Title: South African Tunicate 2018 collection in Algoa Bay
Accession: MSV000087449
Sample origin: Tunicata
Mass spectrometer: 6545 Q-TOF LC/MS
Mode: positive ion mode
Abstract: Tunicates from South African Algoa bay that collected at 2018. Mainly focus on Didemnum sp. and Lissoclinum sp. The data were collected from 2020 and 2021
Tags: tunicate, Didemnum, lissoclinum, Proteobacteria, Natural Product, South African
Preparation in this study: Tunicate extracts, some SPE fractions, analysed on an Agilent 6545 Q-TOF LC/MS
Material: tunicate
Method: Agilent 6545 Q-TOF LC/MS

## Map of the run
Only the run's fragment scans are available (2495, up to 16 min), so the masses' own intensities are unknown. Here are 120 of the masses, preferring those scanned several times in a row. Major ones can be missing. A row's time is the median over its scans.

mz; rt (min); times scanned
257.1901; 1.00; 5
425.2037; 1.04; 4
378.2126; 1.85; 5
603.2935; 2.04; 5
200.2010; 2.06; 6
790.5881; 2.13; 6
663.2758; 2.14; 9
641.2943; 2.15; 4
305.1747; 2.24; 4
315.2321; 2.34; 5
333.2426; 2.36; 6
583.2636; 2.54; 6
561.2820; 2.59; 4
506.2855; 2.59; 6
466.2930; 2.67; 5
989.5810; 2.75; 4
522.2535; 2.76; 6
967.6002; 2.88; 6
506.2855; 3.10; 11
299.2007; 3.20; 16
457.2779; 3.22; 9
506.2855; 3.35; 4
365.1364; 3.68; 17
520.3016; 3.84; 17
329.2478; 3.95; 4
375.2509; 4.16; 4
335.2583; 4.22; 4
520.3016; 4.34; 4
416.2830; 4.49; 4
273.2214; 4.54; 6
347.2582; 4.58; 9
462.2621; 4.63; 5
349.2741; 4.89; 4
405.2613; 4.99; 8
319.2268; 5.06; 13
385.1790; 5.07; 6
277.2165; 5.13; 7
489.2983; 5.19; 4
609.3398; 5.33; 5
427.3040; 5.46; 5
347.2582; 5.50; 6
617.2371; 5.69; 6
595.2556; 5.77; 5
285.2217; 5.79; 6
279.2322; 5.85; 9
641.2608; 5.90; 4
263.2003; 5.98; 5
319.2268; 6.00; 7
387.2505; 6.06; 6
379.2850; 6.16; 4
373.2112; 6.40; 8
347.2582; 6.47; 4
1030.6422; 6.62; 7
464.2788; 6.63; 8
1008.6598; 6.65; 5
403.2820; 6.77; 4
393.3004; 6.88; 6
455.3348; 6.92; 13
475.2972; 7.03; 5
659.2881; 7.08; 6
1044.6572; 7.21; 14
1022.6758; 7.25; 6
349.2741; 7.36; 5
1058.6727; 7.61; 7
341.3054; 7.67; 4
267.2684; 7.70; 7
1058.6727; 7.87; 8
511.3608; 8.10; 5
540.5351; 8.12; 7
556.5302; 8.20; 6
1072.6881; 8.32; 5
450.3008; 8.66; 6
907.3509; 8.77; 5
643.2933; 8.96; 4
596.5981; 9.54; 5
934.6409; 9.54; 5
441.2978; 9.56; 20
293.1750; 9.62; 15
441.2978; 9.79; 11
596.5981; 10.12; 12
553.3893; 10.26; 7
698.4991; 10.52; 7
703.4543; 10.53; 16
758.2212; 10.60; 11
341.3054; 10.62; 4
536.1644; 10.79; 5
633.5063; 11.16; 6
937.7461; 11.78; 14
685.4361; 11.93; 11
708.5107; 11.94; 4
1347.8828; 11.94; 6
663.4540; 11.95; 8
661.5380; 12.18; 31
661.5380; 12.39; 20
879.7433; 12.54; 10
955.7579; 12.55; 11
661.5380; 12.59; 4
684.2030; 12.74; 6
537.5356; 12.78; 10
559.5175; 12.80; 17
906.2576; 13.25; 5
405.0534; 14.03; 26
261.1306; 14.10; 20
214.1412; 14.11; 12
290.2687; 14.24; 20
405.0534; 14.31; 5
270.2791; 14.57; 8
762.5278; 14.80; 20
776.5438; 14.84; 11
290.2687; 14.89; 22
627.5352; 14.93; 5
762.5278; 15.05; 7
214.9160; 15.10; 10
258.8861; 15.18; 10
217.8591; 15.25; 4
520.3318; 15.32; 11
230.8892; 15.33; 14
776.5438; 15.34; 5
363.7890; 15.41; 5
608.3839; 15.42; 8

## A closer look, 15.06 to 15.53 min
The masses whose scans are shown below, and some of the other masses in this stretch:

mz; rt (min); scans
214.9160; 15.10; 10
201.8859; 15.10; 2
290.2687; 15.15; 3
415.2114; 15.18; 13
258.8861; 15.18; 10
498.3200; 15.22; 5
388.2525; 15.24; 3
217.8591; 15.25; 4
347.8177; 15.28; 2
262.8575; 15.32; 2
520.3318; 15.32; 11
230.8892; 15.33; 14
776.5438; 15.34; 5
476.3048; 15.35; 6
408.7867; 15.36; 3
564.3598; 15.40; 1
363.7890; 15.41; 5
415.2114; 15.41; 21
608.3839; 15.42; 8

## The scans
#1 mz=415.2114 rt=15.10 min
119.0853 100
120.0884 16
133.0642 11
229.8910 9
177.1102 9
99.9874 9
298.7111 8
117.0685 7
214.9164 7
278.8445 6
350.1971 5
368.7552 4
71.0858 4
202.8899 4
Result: The ion is C24H31O6+. Estimated probability 0.94.
Fragment ions: 119.0853 = C9H11+; 133.0642 = C9H9O+

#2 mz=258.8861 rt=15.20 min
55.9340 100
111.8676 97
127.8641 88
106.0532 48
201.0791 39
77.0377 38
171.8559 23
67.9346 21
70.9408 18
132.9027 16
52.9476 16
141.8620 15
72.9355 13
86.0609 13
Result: Likely inorganic or metal-containing ion. Estimated probability 0.65.

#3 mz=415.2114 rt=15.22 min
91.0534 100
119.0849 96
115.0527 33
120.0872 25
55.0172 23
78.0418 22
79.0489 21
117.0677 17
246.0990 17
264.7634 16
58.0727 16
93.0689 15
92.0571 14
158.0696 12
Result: The ion is C24H31O6+. Estimated probability 0.98.
Fragment ions: 55.0172 = C3H3O+; 91.0534 = C7H7+; 93.0689 = C7H9+; 119.0849 = C9H11+

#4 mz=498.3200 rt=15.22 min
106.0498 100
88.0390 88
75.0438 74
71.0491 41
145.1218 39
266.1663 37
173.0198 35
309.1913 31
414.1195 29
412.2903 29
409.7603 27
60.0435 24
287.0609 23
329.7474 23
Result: Tentatively the lipid LPS O-17:0 (C23H48NO8P, [M+H]+). Estimated probability 0.54.
Fragment ions: 60.0435 = C2H6NO+; 71.0491 = C4H7O+; 75.0438 = C3H7O2+; 88.0390 = C3H6NO2+; 106.0498 = C3H8NO3+; 145.1218 = C8H17O2+

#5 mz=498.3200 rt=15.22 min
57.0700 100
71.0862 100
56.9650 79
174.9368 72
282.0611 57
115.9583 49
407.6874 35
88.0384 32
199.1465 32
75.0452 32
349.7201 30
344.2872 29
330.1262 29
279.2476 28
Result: Tentative composition C23H49NO8P+. This scan alone may not settle the call. Some main peaks are unassigned, so the spectrum may be mixed.

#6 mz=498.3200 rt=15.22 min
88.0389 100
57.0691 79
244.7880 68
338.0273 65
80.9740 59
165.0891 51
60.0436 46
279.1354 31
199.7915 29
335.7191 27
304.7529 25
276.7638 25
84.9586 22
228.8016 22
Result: Tentative composition C23H49NO8P+. This scan alone may not settle the call.

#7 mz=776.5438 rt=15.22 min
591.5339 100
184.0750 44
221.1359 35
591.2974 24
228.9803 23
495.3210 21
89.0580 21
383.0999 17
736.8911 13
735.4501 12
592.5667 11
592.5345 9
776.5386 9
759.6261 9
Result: Lipid: PS 35:1 (C41H78NO10P, [M+H]+).
Fragment ions: 495.3210 = C27H45NO7+•; 591.5339 = C38H71O4+ (loss of C3H8NO6P); 592.5667 = C38H74NO3+ (loss of C3H5O7P); 776.5386 = precursor

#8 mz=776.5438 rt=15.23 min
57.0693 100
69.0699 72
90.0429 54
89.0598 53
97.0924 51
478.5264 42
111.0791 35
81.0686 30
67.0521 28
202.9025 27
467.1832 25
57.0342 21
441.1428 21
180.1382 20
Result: Tentative composition C41H79NO10P+.

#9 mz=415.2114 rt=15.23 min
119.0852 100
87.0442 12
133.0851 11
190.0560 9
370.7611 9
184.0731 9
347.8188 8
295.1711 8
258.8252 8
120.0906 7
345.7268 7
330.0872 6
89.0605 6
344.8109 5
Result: Tentative composition C24H31O6+. Estimated probability 0.74.
Fragment ions: 87.0442 = C4H7O2+; 119.0852 = C9H11+

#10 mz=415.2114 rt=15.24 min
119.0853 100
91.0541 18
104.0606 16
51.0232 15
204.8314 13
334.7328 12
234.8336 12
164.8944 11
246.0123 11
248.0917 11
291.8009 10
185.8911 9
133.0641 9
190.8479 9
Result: Tentative composition C24H31O6+. Estimated probability 0.85.
Fragment ions: 51.0232 = C4H3+; 91.0541 = C7H7+; 119.0853 = C9H11+; 133.0641 = C9H9O+
Chance of each structure: 0.09 Schizandrin, COc1cc2c(c(OC)c1OC)-c1c(cc(OC)c(OC)c1OC)CC(C)(O)C(C)C2 as [M+H-H2O]+; 0.08 Dimethyldibenzylidene sorbitol, Cc1ccc(C2OC3COC(c4ccc(C)c(C)c4)OC3C(C(O)CO)O2)cc1C as [M+H]+; 0.04 CCc1ccc(C2OC3COC(c4ccc(CC)cc4)OC3C(C(O)CO)O2)cc1 as [M+H]+; 0.79 something else

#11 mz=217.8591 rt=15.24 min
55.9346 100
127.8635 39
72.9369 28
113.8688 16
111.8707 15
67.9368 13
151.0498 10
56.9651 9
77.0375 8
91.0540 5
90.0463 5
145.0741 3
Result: Likely inorganic or metal-containing ion. Estimated probability 0.80.

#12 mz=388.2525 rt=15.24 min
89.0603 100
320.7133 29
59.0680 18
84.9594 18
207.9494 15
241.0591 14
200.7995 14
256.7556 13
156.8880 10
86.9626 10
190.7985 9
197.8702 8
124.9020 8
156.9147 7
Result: Tentative composition C16H38NO9+. This scan alone may not settle the call. Some main peaks are unassigned, so the spectrum may be mixed.

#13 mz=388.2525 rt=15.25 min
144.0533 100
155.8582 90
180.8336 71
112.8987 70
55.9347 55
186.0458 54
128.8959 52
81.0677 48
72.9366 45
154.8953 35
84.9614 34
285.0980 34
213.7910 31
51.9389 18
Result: Tentative composition C16H38NO9+. This scan alone may not settle the call. Some main peaks are unassigned, so the spectrum may be mixed.

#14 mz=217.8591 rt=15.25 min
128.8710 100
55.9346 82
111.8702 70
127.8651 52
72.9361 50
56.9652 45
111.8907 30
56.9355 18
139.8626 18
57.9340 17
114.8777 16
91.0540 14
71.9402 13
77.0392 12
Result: Likely inorganic or metal-containing ion. Estimated probability 0.80.

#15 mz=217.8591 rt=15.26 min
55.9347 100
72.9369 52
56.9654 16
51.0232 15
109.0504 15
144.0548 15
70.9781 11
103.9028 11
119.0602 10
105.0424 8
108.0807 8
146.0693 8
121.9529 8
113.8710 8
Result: Likely inorganic or metal-containing ion. Estimated probability 0.65.

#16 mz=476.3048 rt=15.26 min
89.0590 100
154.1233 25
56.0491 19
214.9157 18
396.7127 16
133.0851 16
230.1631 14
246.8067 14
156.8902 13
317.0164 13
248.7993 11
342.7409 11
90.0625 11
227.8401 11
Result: The ion is C20H46NO11+. This scan alone may not settle the call. Estimated probability 0.95.
Fragment ions: 89.0590 = C4H9O2+; 133.0851 = C6H13O3+; 154.1233 = C9H16NO+

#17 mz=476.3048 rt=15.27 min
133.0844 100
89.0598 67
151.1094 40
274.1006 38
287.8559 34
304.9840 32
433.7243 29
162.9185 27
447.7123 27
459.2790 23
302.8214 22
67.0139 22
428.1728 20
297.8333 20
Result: Tentative composition C20H46NO11+. Some main peaks are unassigned, so the spectrum may be mixed.

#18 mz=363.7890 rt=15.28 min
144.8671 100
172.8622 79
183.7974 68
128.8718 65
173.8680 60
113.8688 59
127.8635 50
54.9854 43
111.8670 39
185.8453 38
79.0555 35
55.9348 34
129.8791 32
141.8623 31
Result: Likely inorganic or metal-containing ion. Estimated probability 0.65.

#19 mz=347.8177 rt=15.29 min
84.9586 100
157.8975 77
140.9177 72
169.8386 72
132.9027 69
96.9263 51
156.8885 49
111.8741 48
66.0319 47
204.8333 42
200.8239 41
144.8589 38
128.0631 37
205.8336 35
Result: Likely inorganic or metal-containing ion. Estimated probability 0.65.

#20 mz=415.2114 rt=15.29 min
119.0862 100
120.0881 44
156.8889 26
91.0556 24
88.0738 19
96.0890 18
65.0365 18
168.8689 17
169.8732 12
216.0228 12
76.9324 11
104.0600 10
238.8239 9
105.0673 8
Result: The ion is C24H31O6+. This scan alone may not settle the call. Some main peaks are unassigned, so the spectrum may be mixed.

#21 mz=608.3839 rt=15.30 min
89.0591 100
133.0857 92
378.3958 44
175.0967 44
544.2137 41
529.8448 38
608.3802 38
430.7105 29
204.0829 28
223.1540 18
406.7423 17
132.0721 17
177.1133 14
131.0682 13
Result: HO-PEG13-OH, OCCOCCOCCOCCOCCOCCOCCOCCOCCOCCOCCOCCOCCO; C26H54O14, [M+NH4]+. No standard was run. Estimated probability 1.00.
Fragment ions: 89.0591 = C4H9O2+ from *CCOCCO; 133.0857 = C6H13O3+ from *CCOCCOCCO; 175.0967 = C8H15O4+; 223.1540 = C10H23O5+ from *CCOCCOCCOCCOCCO; 608.3802 = precursor
Chance of each structure for C26H54O14 [M+NH4]+: 1.00 HO-PEG13-OH, OCCOCCOCCOCCOCCOCCOCCOCCOCCOCCOCCOCCOCCO; 0.00 something else

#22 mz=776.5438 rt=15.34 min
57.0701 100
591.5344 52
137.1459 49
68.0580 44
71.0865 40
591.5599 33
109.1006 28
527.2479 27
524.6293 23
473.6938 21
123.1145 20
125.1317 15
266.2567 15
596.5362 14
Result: Fragments are those of a phosphatidylserine. Mass fits PS 35:1, C41H78NO10P, as [M+H]+.
Fragment ions: 57.0701 = C4H9+; 71.0865 = C5H11+; 109.1006 = C8H13+; 125.1317 = C9H17+; 591.5344 = C38H71O4+ (loss of C3H8NO6P)

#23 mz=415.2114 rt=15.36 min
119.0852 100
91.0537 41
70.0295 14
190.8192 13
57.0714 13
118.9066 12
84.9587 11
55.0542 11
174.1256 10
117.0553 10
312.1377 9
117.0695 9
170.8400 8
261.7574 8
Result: The ion is C24H31O6+. Estimated probability 0.96.
Fragment ions: 55.0542 = C4H7+; 91.0537 = C7H7+; 117.0553 = C5H9O3+; 117.0695 = C9H9+; 119.0852 = C9H11+

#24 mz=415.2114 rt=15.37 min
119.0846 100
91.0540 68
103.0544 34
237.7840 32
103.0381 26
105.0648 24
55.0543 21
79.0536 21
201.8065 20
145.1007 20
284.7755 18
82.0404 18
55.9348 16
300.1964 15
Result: The ion is C24H31O6+. Estimated probability 0.93.
Fragment ions: 55.0543 = C4H7+; 79.0536 = C6H7+; 91.0540 = C7H7+; 103.0381 = C4H7O3+; 103.0544 = C8H7+; 119.0846 = C9H11+; 145.1007 = C11H13+

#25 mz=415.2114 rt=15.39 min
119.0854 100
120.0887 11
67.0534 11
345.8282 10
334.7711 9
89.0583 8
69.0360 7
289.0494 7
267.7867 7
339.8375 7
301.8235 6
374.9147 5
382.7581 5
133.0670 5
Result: The ion is C24H31O6+. Estimated probability 0.95.
Fragment ions: 67.0534 = C5H7+; 119.0854 = C9H11+

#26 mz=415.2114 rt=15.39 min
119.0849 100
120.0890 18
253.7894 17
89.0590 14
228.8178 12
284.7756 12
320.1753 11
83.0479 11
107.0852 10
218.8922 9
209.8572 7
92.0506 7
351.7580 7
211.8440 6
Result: The ion is C24H31O6+. Estimated probability 0.91.
Fragment ions: 107.0852 = C8H11+; 119.0849 = C9H11+; 320.1753 = C22H24O2+•

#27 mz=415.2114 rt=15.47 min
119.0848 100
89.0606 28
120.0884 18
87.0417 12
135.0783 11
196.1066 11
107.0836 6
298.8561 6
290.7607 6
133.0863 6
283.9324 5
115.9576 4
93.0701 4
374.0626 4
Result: The ion is C24H31O6+. Estimated probability 0.93.
Fragment ions: 93.0701 = C7H9+; 119.0848 = C9H11+

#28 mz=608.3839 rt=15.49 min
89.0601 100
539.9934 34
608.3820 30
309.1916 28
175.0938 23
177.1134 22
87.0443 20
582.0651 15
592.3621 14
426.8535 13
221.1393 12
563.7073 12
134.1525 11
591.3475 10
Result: HO-PEG13-OH, OCCOCCOCCOCCOCCOCCOCCOCCOCCOCCOCCOCCOCCO; C26H54O14, [M+NH4]+. No standard was run. Estimated probability 1.00. Likely class: Organooxygen compounds.
Fragment ions: 87.0443 = C4H7O2+; 89.0601 = C4H9O2+ from *CCOCCO; 221.1393 = C10H21O5+ from *CCOCCOCCOCCOCCO; 309.1916 = C14H29O7+ from *CCOCCOCCOCCOCCOCCOCCO; 608.3820 = precursor
Chance of each structure for C26H54O14 [M+NH4]+: 1.00 HO-PEG13-OH, OCCOCCOCCOCCOCCOCCOCCOCCOCCOCCOCCOCCOCCO; 0.00 something else

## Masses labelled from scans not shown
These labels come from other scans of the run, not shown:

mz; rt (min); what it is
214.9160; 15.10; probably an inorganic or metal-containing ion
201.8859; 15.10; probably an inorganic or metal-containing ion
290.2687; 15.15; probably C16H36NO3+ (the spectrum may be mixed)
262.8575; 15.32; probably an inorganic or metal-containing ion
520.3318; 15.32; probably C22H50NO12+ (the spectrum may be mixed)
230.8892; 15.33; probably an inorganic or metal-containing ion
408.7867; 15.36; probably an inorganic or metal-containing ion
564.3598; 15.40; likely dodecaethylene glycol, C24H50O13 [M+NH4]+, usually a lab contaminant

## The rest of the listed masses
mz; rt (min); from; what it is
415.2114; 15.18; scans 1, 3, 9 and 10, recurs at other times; C24H31O6+ (perhaps background, or a peak's tail)
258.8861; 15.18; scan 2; probably an inorganic or metal-containing ion
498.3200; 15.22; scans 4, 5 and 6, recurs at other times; tentatively LPS O-17:0, C23H48NO8P [M+H]+ (perhaps background, or a peak's tail)
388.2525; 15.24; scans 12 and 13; tentatively C16H38NO9+ (the spectrum may be mixed)
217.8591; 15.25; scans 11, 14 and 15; probably an inorganic or metal-containing ion
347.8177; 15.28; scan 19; probably an inorganic or metal-containing ion
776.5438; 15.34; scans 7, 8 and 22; PS 35:1, C41H78NO10P [M+H]+
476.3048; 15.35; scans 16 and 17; probably C20H46NO11+
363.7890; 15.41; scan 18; probably an inorganic or metal-containing ion
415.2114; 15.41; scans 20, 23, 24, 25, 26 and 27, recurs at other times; probably C24H31O6+ (the spectrum may be mixed) (perhaps background, or a peak's tail)
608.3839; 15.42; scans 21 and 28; HO-PEG13-OH, C26H54O14 [M+NH4]+, usually a lab contaminant